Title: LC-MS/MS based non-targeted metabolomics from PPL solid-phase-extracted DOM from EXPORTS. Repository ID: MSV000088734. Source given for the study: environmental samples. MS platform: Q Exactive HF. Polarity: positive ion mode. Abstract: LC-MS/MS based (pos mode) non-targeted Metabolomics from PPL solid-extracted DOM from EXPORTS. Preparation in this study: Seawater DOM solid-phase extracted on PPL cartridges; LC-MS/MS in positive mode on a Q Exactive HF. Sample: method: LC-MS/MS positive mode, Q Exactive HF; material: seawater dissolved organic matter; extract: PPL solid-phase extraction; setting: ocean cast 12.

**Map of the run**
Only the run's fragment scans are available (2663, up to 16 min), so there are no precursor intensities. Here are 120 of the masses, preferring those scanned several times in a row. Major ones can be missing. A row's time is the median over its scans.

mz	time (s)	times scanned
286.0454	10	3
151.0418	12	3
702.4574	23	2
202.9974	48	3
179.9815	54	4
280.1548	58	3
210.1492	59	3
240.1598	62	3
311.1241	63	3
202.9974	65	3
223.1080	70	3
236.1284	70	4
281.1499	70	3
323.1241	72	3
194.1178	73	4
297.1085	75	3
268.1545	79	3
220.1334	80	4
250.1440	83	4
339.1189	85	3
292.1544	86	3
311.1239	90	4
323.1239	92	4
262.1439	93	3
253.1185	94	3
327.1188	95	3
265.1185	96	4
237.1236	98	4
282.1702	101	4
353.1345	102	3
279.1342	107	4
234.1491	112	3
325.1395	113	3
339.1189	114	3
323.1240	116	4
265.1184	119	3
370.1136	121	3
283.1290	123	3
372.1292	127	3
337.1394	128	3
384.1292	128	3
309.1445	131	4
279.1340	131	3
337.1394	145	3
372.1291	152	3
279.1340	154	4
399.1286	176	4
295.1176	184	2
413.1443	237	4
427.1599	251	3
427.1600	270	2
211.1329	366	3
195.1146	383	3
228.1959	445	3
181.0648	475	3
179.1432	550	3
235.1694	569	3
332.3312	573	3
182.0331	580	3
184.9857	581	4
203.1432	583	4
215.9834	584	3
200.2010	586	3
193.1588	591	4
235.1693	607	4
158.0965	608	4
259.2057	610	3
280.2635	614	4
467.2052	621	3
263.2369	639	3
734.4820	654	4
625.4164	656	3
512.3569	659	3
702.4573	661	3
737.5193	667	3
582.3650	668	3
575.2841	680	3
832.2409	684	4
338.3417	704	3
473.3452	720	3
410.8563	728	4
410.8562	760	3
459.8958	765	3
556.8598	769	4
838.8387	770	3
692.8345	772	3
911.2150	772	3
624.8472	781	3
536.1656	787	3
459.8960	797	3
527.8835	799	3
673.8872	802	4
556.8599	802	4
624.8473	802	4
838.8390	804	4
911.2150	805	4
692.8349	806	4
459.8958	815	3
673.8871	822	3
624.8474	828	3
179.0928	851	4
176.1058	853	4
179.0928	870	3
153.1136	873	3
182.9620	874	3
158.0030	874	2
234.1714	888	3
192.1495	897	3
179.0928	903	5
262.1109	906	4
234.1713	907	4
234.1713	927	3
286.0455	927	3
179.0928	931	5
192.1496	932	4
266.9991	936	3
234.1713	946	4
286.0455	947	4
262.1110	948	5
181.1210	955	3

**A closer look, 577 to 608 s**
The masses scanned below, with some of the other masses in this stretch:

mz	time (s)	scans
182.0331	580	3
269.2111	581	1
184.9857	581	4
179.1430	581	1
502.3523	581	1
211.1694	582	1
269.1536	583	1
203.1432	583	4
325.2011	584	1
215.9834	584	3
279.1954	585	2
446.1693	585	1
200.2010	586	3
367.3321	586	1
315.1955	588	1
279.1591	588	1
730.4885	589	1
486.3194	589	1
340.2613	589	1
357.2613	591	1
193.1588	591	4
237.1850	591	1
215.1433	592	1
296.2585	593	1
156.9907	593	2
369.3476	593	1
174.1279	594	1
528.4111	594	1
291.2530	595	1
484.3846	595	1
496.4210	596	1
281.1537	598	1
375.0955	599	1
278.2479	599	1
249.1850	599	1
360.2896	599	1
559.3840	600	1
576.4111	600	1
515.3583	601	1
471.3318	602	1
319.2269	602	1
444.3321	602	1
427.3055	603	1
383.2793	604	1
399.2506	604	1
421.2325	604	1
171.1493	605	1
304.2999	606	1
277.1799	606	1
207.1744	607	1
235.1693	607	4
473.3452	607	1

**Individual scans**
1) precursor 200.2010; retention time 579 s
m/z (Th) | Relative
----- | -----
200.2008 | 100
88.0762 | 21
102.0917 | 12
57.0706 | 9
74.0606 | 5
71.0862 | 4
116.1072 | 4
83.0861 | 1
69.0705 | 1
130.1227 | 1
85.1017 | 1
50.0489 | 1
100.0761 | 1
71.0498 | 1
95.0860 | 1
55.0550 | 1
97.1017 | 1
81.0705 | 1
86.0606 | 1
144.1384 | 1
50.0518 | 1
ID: [M+H]+ of C12H25NO; probably Dodecanamide, CCCCCCCCCCCC(N)=O or a near isomer. Class: Fatty Acyls.
Peak formulas, by exact mass: 200.2008: C12H26NO+ precursor | 130.1227: C7H16NO+ (loss of C5H10) | 116.1072: C6H14NO+ (loss of C6H12) | 102.0917: C5H12NO+ (loss of C7H14) | 100.0761: C5H10NO+ | 88.0762: C4H10NO+ | 85.1017: C6H13+ | 83.0861: C6H11+ | 74.0606: C3H8NO+ | 71.0862: C5H11+ | 71.0498: C4H7O+ | 69.0705: C5H9+ | 57.0706: C4H9+

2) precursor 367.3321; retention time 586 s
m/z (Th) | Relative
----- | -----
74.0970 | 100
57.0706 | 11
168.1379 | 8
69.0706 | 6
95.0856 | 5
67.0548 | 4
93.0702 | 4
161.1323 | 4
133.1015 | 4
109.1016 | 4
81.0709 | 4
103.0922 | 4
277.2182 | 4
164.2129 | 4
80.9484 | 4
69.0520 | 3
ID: Ion formula C22H43N2O2+; adduct and structure open.
Peak formulas, by exact mass: 168.1379: C10H18NO+ | 161.1323: C12H17+ | 95.0856: C7H11+ | 93.0702: C7H9+ | 74.0970: C4H12N+ | 69.0706: C5H9+ | 67.0548: C5H7+ | 57.0706: C4H9+

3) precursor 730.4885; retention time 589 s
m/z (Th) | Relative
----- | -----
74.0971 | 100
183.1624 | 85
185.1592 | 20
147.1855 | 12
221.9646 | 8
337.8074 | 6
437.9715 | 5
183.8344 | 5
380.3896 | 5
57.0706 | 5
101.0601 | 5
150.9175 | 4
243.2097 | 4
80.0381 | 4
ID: Low-mass fragments fit 74.0971 C4H12N+. Tentative formulas, best first: C42H68NO9+, score 0.38. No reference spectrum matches.

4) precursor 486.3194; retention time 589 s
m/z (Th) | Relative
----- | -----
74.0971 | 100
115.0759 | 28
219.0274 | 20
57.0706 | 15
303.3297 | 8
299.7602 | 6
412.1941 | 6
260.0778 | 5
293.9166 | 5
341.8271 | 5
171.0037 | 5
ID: Low-mass fragments fit 115.0759 C6H11O2+, 74.0971 C4H12N+. Tentative formulas, best first: C22H49NO8P+, score 0.34. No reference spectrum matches.

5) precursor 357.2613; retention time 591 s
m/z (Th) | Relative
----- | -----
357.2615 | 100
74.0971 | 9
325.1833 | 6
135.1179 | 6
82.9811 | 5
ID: Ion formula C18H38NaO5+; adduct and structure open. Another ion of the same compound would help confirm this.

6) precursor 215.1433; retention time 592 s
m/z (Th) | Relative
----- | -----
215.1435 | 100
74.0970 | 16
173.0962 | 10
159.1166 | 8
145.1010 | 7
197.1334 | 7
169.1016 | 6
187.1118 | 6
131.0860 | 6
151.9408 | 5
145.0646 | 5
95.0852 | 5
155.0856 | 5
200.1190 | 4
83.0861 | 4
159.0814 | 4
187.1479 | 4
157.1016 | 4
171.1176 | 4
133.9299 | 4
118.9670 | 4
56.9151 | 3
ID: Ion formula C15H19O+; adduct and structure open.
Peak formulas, by exact mass: 215.1435: C15H19O+ precursor | 197.1334: C15H17+ (loss of H2O) | 187.1479: C14H19+ (loss of CO) | 187.1118: C13H15O+ (loss of C2H4) | 173.0962: C12H13O+ (loss of C3H6) | 171.1176: C13H15+ (loss of C2H4O) | 169.1016: C13H13+ (loss of C2H6O) | 159.1166: C12H15+ (loss of C3H4O) | 159.0814: C11H11O+ (loss of C4H8) | 157.1016: C12H13+ (loss of C3H6O) | 155.0856: C12H11+ (loss of C3H8O) | 145.1010: C11H13+ (loss of C4H6O) | 145.0646: C10H9O+ (loss of C5H10) | 131.0860: C10H11+ (loss of C5H8O) | 95.0852: C7H11+ | 83.0861: C6H11+

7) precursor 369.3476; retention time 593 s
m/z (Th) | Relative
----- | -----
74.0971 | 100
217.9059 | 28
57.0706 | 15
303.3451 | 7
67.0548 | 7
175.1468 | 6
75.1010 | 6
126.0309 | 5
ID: Tentative composition C22H45N2O2+.
Peak formulas, by exact mass: 74.0971: C4H12N+ | 67.0548: C5H7+ | 57.0706: C4H9+

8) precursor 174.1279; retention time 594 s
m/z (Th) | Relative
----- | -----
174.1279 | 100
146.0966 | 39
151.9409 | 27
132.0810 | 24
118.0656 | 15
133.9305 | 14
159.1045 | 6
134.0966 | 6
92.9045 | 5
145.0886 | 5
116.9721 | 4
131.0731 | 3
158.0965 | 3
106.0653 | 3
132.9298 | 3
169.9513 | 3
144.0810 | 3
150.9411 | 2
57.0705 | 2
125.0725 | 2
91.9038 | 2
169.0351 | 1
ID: Likely 2,2,4-Trimethyl-1,2-dihydroquinoline, CC1=CC(C)(C)Nc2ccccc21 (C12H15N, [M+H]+).
Peak formulas, by exact mass: 174.1279: C12H16N+ precursor | 159.1045: C11H13N+• | 158.0965: C11H12N+ (loss of CH4) | 146.0966: C10H12N+ (loss of C2H4) | 145.0886: C10H11N+• | 144.0810: C10H10N+ (loss of C2H6) | 134.0966: C9H12N+ (loss of C3H4) | 132.0810: C9H10N+ (loss of C3H6) | 118.0656: C8H8N+ (loss of C4H8) | 106.0653: C7H8N+ (loss of C5H8) | 57.0705: C4H9+
Ranked candidates for C12H15N [M+H]+: 2,2,4-Trimethyl-1,2-dihydroquinoline, CC1=CC(C)(C)Nc2ccccc21, p=0.78 | other, p=0.22

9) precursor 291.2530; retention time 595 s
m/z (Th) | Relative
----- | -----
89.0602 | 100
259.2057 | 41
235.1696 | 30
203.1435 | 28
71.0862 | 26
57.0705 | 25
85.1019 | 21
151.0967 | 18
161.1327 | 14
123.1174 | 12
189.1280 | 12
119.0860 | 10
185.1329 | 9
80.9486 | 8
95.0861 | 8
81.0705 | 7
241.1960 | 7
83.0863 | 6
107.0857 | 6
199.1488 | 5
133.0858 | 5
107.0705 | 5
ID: Tentatively 2-[2-(2-decoxyethoxy)ethoxy]ethanol, CCCCCCCCCCOCCOCCOCCO or a related isomer (C16H34O4, [M+H]+). Class: Organooxygen compounds.
Peak formulas, by exact mass: 151.0967: C6H15O4+ | 123.1174: C9H15+ | 119.0860: C9H11+ | 107.0857: C8H11+ | 107.0705: C4H11O3+ | 95.0861: C7H11+ | 85.1019: C6H13+ | 83.0863: C6H11+ | 81.0705: C6H9+ | 71.0862: C5H11+ | 57.0705: C4H9+
Ranked candidates for C16H34O4 [M+H]+: 2-[2-(2-decoxyethoxy)ethoxy]ethanol, CCCCCCCCCCOCCOCCOCCO, p=0.41 | 2-[2-[2-(8-methylnonoxy)ethoxy]ethoxy]ethanol, CC(C)CCCCCCCOCCOCCOCCO, p=0.03 | other, p=0.56

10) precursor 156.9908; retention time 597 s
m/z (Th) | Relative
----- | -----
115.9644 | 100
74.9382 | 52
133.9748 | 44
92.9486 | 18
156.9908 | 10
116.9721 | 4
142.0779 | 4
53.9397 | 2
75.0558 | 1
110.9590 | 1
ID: Likely inorganic or metal-containing ion.

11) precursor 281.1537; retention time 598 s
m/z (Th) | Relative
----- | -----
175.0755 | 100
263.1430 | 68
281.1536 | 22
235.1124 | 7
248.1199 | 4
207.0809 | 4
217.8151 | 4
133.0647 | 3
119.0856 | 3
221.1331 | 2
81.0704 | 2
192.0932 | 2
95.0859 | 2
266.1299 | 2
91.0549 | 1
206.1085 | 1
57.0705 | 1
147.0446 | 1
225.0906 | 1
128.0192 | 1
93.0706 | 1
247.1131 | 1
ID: Ion C19H21O2+, likely [M+H]+ of C19H20O2; structure open.
Peak formulas, by exact mass: 281.1536: C19H21O2+ precursor | 263.1430: C19H19O+ (loss of H2O) | 235.1124: C17H15O+ (loss of C2H6O) | 175.0755: C11H11O2+

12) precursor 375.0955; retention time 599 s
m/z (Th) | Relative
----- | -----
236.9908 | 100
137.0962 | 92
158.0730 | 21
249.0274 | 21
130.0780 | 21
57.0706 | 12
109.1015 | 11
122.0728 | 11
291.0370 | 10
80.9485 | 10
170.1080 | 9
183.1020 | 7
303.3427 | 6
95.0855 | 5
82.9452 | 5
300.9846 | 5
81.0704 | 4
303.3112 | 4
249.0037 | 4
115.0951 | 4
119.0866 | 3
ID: Low-mass fragments fit 137.0962 C9H13O+, 109.1015 C8H13+, 95.0855 C7H11+. No formula scored well. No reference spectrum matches.

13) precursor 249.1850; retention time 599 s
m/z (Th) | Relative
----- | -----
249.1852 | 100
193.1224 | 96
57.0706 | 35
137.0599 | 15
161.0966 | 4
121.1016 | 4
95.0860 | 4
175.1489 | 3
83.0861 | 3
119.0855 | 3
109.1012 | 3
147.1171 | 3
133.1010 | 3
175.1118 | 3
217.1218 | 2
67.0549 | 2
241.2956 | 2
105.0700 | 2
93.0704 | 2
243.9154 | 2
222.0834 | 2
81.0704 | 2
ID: Likely 3',5'-Bis(tert-butyl)-4'-hydroxyacetophenone, CC(=O)c1cc(C(C)(C)C)c(O)c(C(C)(C)C)c1 (C16H24O2, [M+H]+).
Peak formulas, by exact mass: 249.1852: C16H25O2+ precursor | 193.1224: C12H17O2+ from *c1cc(C(C)=O)cc(C(C)(C)C)c1O | 161.0966: C11H13O+ (loss of C5H12O) | 137.0599: C8H9O2+ | 121.1016: C9H13+ | 57.0706: C4H9+ from *C(C)(C)C
Ranked candidates for C16H24O2 [M+H]+: 3',5'-Bis(tert-butyl)-4'-hydroxyacetophenone, CC(=O)c1cc(C(C)(C)C)c(O)c(C(C)(C)C)c1, p=0.74 | 1-(3,5-ditert-butyl-2-hydroxyphenyl)ethanone, CC(=O)c1cc(C(C)(C)C)cc(C(C)(C)C)c1O, p=0.03 | 7-tert-butyl-2,2,8-trimethyl-3,4-dihydrochromen-6-ol, Cc1c2c(cc(O)c1C(C)(C)C)CCC(C)(C)O2, p=0.03 | other, p=0.20

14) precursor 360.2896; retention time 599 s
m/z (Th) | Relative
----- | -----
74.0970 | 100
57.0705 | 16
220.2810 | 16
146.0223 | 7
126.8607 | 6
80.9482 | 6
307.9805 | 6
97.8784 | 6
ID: Tentative formulas, best first: C23H38NO2+, score 0.72. Top candidate: [M+H]+ of C23H37NO2. Under C23H38NO2+: assigned product ions: 74.0970 C4H12N+, 57.0705 C4H9+. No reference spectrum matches.

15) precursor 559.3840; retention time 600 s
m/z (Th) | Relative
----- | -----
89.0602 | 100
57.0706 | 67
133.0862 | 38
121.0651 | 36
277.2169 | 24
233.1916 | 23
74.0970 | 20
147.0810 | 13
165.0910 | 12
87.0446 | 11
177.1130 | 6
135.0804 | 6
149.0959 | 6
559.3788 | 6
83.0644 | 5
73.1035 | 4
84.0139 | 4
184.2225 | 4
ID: [M+H]+ of C30H54O9; best candidate, uncertain: Anapoe-X-114, CC(C)(C)CC(C)(C)c1ccc(OCCOCCOCCOCCOCCOCCOCCOCCO)cc1. Class: Benzene and substituted derivatives.
Peak formulas, by exact mass: 277.2169: C18H29O2+ | 233.1916: C16H25O+ | 177.1130: C8H17O4+ | 165.0910: C10H13O2+ | 149.0959: C10H13O+ | 147.0810: C10H11O+ | 135.0804: C9H11O+ | 133.0862: C6H13O3+ | 121.0651: C8H9O+ | 89.0602: C4H9O2+ | 87.0446: C4H7O2+ | 57.0706: C4H9+
Ranked candidates for C30H54O9 [M+H]+: Anapoe-X-114, CC(C)(C)CC(C)(C)c1ccc(OCCOCCOCCOCCOCCOCCOCCOCCO)cc1, p=0.69 | other, p=0.31

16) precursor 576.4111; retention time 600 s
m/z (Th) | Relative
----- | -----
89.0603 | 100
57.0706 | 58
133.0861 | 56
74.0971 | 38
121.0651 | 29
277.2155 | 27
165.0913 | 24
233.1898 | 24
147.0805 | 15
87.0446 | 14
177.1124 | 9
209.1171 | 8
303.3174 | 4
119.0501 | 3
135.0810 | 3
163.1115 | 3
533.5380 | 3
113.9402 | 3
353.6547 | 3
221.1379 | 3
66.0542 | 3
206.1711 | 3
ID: Elutes with scan 15, and together they fit one molecule, C30H54O9, as [M+H]+ there and [M+NH4]+ here. The ion is then C30H58NO9+.
Peak formulas, by exact mass: 233.1898: C16H25O+ | 209.1171: C12H17O3+ | 177.1124: C8H17O4+ | 165.0913: C10H13O2+ | 147.0805: C10H11O+ | 133.0861: C6H13O3+ | 121.0651: C8H9O+ | 89.0603: C4H9O2+ | 87.0446: C4H7O2+ | 57.0706: C4H9+

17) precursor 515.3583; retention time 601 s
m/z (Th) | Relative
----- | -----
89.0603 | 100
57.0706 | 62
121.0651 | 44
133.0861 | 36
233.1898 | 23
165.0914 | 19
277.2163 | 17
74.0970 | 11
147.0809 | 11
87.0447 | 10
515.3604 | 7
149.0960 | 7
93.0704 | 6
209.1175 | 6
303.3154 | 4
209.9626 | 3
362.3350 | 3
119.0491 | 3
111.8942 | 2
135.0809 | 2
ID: Likely CC(C)(C)CC(C)(C)c1ccc(OCCOCCOCCOCCOCCOCCOCCO)cc1 (C28H50O8, [M+H]+). Class: Benzene and substituted derivatives.
Peak formulas, by exact mass: 515.3604: C28H51O8+ precursor | 277.2163: C18H29O2+ from *CCOCCOc1ccc(C(C)(C)CC(C)(C)C)cc1 | 233.1898: C16H25O+ from *CCOc1ccc(C(C)(C)CC(C)(C)C)cc1 | 209.1175: C12H17O3+ | 165.0914: C10H13O2+ | 149.0960: C10H13O+ | 147.0809: C10H11O+ | 121.0651: C8H9O+ | 93.0704: C7H9+ | 87.0447: C4H7O2+ | 57.0706: C4H9+ from *C(C)(C)C
Ranked candidates for C28H50O8 [M+H]+: CC(C)(C)CC(C)(C)c1ccc(OCCOCCOCCOCCOCCOCCOCCO)cc1, p=0.72 | other, p=0.28

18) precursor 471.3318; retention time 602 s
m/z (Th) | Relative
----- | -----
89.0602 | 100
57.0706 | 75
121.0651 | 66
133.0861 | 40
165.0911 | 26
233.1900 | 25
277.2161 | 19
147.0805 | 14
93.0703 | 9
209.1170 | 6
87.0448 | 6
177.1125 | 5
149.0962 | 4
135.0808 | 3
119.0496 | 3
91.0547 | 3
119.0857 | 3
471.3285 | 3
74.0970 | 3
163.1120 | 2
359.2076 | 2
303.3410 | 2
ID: Likely CC(C)(C)CC(C)(C)c1ccc(OCCOCCOCCOCCOCCOCCO)cc1 (C26H46O7, [M+H]+). Class: Benzene and substituted derivatives.
Peak formulas, by exact mass: 471.3285: C26H47O7+ precursor | 277.2161: C18H29O2+ from *CCOCCOc1ccc(C(C)(C)CC(C)(C)C)cc1 | 233.1900: C16H25O+ from *CCOc1ccc(C(C)(C)CC(C)(C)C)cc1 | 209.1170: C12H17O3+ | 165.0911: C10H13O2+ | 147.0805: C10H11O+ | 121.0651: C8H9O+ | 93.0703: C7H9+ | 87.0448: C4H7O2+ | 57.0706: C4H9+ from *C(C)(C)C
Ranked candidates for C26H46O7 [M+H]+: CC(C)(C)CC(C)(C)c1ccc(OCCOCCOCCOCCOCCOCCO)cc1, p=0.77 | other, p=0.23

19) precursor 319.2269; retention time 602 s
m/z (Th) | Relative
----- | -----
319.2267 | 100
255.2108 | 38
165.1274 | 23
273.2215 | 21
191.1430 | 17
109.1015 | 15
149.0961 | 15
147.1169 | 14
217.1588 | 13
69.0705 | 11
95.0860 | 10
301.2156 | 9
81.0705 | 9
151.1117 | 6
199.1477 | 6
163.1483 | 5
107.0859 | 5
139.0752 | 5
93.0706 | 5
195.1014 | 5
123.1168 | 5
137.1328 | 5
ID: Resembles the [M+H-H2O]+ spectrum of 7-hydroxy-1,4a-dimethyl-9-oxo-7-propan-2-yl-2,3,4,4b,5,6,10,10a-octahydrophenanthrene-1-carboxylic acid (CC(C)C1(O)C=C2C(=O)CC3C(C)(C(=O)O)CCCC3(C)C2CC1, m/z 317.2111); the precursor differs by +H2. Ion formula C20H31O3+. Treat the relationship as a lead only.
Peak formulas, by exact mass: 319.2267: C20H31O3+ precursor | 273.2215: C19H29O+ (loss of CH2O2) | 255.2108: C19H27+ (loss of CH2O2 + H2O) | 217.1588: C15H21O+ | 191.1430: C13H19O+ | 165.1274: C11H17O+ | 163.1483: C12H19+ | 151.1117: C10H15O+ | 149.0961: C10H13O+ | 147.1169: C11H15+ | 139.0752: C8H11O2+ | 137.1328: C10H17+ | 123.1168: C9H15+ | 109.1015: C8H13+ | 107.0859: C8H11+ | 95.0860: C7H11+ | 93.0706: C7H9+ | 81.0705: C6H9+

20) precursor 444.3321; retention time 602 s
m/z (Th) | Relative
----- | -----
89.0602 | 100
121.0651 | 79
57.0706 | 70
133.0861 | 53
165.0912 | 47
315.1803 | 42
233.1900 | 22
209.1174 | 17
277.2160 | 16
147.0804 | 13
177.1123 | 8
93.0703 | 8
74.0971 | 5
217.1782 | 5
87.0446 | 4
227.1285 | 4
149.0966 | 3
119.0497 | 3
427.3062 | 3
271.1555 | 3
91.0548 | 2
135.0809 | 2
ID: Likely CC(C)(C)CC(C)(C)c1ccc(OCCOCCOCCOCCOCCO)cc1 (C24H42O6, [M+NH4]+). Class: Benzene and substituted derivatives.
Peak formulas, by exact mass: 315.1803: C16H27O6+ from *c1ccc(OCCOCCOCCOCCOCCO)cc1 | 233.1900: C16H25O+ from *CCOc1ccc(C(C)(C)CC(C)(C)C)cc1 | 209.1174: C12H17O3+ | 165.0912: C10H13O2+ | 147.0804: C10H11O+ | 121.0651: C8H9O+ | 93.0703: C7H9+ | 87.0446: C4H7O2+ | 57.0706: C4H9+ from *C(C)(C)C
Ranked candidates for C24H42O6 [M+NH4]+: CC(C)(C)CC(C)(C)c1ccc(OCCOCCOCCOCCOCCO)cc1, p=0.77 | other, p=0.23

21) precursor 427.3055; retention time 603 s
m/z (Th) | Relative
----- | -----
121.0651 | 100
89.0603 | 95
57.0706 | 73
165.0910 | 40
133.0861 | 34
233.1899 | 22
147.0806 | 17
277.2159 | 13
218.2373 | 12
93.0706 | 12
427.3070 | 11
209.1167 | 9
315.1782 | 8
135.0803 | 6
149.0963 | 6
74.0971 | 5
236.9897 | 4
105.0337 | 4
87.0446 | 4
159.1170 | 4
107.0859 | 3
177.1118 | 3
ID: Appears at about the same time as scan 20, and the two masses fit one molecule, C24H42O6, as [M+NH4]+ there and [M+H]+ here. [M+H]+ of C24H42O6; best candidate, uncertain: CC(C)(C)CC(C)(C)c1ccc(OCCOCCOCCOCCOCCO)cc1. Class: Benzene and substituted derivatives.
Peak formulas, by exact mass: 427.3070: C24H43O6+ precursor | 233.1899: C16H25O+ | 165.0910: C10H13O2+ | 149.0963: C10H13O+ | 147.0806: C10H11O+ | 135.0803: C9H11O+ | 121.0651: C8H9O+ | 105.0337: C7H5O+ | 93.0706: C7H9+ | 57.0706: C4H9+
Ranked candidates for C24H42O6 [M+H]+: CC(C)(C)CC(C)(C)c1ccc(OCCOCCOCCOCCOCCO)cc1, p=0.69 | other, p=0.31

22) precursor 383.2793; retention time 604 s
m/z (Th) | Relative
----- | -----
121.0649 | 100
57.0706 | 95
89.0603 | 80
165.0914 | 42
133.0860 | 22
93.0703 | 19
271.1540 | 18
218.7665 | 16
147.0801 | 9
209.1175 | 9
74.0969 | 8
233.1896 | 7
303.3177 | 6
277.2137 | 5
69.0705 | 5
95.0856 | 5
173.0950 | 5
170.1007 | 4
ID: Likely Triton X-45(n=4), CC(C)(C)CC(C)(C)c1ccc(OCCOCCOCCOCCO)cc1 (C22H38O5, [M+H]+).
Peak formulas, by exact mass: 271.1540: C14H23O5+ from *c1ccc(OCCOCCOCCOCCO)cc1 | 209.1175: C12H17O3+ | 165.0914: C10H13O2+ | 147.0801: C10H11O+ | 121.0649: C8H9O+ | 95.0856: C7H11+ | 93.0703: C7H9+ | 69.0705: C5H9+ | 57.0706: C4H9+ from *C(C)(C)C
Ranked candidates for C22H38O5 [M+H]+: Triton X-45(n=4), CC(C)(C)CC(C)(C)c1ccc(OCCOCCOCCOCCO)cc1, p=0.76 | other, p=0.24

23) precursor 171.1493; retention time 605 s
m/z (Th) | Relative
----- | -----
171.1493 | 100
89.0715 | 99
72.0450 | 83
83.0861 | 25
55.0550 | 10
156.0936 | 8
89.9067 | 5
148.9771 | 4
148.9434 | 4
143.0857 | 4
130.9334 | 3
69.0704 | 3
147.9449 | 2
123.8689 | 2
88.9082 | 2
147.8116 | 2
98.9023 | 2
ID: Ion C9H19N2O+, likely [M+H]+ of C9H18N2O; structure open.
Peak formulas, by exact mass: 171.1493: C9H19N2O+ precursor | 89.0715: C3H9N2O+ (loss of C6H10) | 83.0861: C6H11+ (loss of C3H8N2O) | 72.0450: C3H6NO+ (loss of C6H13N) | 55.0550: C4H7+
Ranked candidates for C9H18N2O [M+H]+: 3-Cyclohexyl-1,1-dimethylurea, CN(C)C(=O)NC1CCCCC1, p=0.14 | other, p=0.86

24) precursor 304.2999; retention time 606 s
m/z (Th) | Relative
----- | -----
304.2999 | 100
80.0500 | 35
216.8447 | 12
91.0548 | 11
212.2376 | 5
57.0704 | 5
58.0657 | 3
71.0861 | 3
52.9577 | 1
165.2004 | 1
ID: Tentatively Benzododecinium, CCCCCCCCCCCC[N+](C)(C)Cc1ccccc1 or a related isomer (C21H38N, [M]+).
Peak formulas, by exact mass: 304.2999: C21H38N+ precursor | 212.2376: C14H30N+ (loss of C7H8) | 91.0548: C7H7+ | 80.0500: C5H6N+ | 71.0861: C5H11+ | 58.0657: C3H8N+ | 57.0704: C4H9+

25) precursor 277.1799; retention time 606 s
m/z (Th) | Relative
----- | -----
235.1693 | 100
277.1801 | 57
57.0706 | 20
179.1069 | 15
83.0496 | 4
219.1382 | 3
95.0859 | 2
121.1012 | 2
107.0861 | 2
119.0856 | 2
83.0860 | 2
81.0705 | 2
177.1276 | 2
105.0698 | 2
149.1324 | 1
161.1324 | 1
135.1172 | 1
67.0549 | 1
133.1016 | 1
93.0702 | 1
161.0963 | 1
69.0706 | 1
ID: Tentatively (2,6-ditert-butyl-4-formylphenyl) acetate, CC(=O)Oc1c(C(C)(C)C)cc(C=O)cc1C(C)(C)C or a related isomer (C17H24O3, [M+H]+).
Peak formulas, by exact mass: 277.1801: C17H25O3+ precursor | 235.1693: C15H23O2+ (loss of C2H2O) | 179.1069: C11H15O2+ (loss of C6H10O) | 57.0706: C4H9+
Ranked candidates for C17H24O3 [M+H]+: (2,6-ditert-butyl-4-formylphenyl) acetate, CC(=O)Oc1c(C(C)(C)C)cc(C=O)cc1C(C)(C)C, p=0.37 | (2,4-ditert-butyl-6-formylphenyl) acetate, CC(=O)Oc1c(C=O)cc(C(C)(C)C)cc1C(C)(C)C, p=0.05 | (3,6-ditert-butyl-2-formylphenyl) acetate, CC(=O)Oc1c(C(C)(C)C)ccc(C(C)(C)C)c1C=O, p=0.03 | CC(=O)OC=C1C=C(C(C)(C)C)C(=O)C(C(C)(C)C)=C1, p=0.03 | other, p=0.52

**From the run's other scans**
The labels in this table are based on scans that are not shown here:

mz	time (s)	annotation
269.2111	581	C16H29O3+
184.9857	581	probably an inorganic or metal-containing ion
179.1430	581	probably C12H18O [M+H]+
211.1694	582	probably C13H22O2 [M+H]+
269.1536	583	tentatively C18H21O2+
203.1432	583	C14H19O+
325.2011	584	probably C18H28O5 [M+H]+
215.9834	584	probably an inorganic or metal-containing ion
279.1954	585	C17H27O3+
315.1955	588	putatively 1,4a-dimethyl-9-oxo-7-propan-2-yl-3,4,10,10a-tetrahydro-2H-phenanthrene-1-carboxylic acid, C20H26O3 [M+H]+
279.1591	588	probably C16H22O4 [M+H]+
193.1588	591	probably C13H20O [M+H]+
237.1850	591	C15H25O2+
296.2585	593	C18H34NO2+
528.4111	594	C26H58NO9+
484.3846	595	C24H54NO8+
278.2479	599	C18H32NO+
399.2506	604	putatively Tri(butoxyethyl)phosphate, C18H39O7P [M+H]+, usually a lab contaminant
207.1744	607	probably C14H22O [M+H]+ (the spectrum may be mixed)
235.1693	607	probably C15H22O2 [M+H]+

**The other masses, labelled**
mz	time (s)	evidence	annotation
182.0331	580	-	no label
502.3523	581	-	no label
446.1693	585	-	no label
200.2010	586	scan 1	likely Dodecanamide or an isomer, C12H25NO [M+H]+, usually a lab contaminant
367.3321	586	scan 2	C22H43N2O2+
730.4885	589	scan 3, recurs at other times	no label (perhaps background, or a peak's tail)
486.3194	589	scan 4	no label
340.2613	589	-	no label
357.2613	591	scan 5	probably C18H38NaO5+
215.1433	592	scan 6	C15H19O+
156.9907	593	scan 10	probably an inorganic or metal-containing ion
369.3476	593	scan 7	tentatively C22H45N2O2+
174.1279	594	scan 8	likely 2,2,4-Trimethyl-1,2-dihydroquinoline, C12H15N [M+H]+, usually a lab contaminant
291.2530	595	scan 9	tentatively 2-[2-(2-decoxyethoxy)ethoxy]ethanol or an isomer, C16H34O4 [M+H]+, usually a lab contaminant
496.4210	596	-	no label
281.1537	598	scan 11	probably C19H20O2 [M+H]+
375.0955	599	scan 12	no label
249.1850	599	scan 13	likely 3',5'-Bis(tert-butyl)-4'-hydroxyacetophenone, C16H24O2 [M+H]+, usually a lab contaminant
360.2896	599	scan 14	no label
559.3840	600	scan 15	tentatively Anapoe-X-114, C30H54O9 [M+H]+, usually a lab contaminant
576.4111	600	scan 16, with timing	probably [M+NH4]+ of the molecule that gives 559.3840 (tentatively Anapoe-X-114), usually a lab contaminant
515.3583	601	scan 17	likely CC(C)(C)CC(C)(C)c1ccc(OCCOCCOCCOCCOCCOCCOCCO)cc1, C28H50O8 [M+H]+, usually a lab contaminant
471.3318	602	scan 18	likely CC(C)(C)CC(C)(C)c1ccc(OCCOCCOCCOCCOCCOCCO)cc1, C26H46O7 [M+H]+, usually a lab contaminant
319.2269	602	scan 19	C20H31O3+
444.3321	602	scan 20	likely CC(C)(C)CC(C)(C)c1ccc(OCCOCCOCCOCCOCCO)cc1, C24H42O6 [M+NH4]+, usually a lab contaminant
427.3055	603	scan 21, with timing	probably [M+H]+ of the molecule that gives 444.3321 (likely CC(C)(C)CC(C)(C)c1ccc(OCCOCCOCCOCCOCCO)cc1), usually a lab contaminant
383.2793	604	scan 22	likely Triton X-45(n=4), C22H38O5 [M+H]+, usually a lab contaminant
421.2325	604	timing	probably [M+Na]+ of the molecule that gives 399.2506 (putatively Tri(butoxyethyl)phosphate), usually a lab contaminant
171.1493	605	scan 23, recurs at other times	probably C9H18N2O [M+H]+ (perhaps background, or a peak's tail)
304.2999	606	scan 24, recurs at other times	tentatively Benzododecinium or an isomer, C21H38N [M]+, usually a lab contaminant (perhaps background, or a peak's tail)
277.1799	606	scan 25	tentatively (2,6-ditert-butyl-4-formylphenyl) acetate or an isomer, C17H24O3 [M+H]+, usually a lab contaminant
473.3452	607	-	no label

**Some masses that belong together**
- At 600 s, 2 masses probably come from one molecule, tentatively Anapoe-X-114 (C30H54O9), usually a lab contaminant: 559.3840 [M+H]+ and 576.4111 [M+NH4]+.
- At 602 s, 2 masses probably come from one molecule, likely CC(C)(C)CC(C)(C)c1ccc(OCCOCCOCCOCCOCCO)cc1 (C24H42O6), usually a lab contaminant: 444.3321 [M+NH4]+ and 427.3055 [M+H]+.
- At 604 s, 2 masses probably come from one molecule, putatively Tri(butoxyethyl)phosphate (C18H39O7P), usually a lab contaminant: 399.2506 [M+H]+ and 421.2325 [M+Na]+.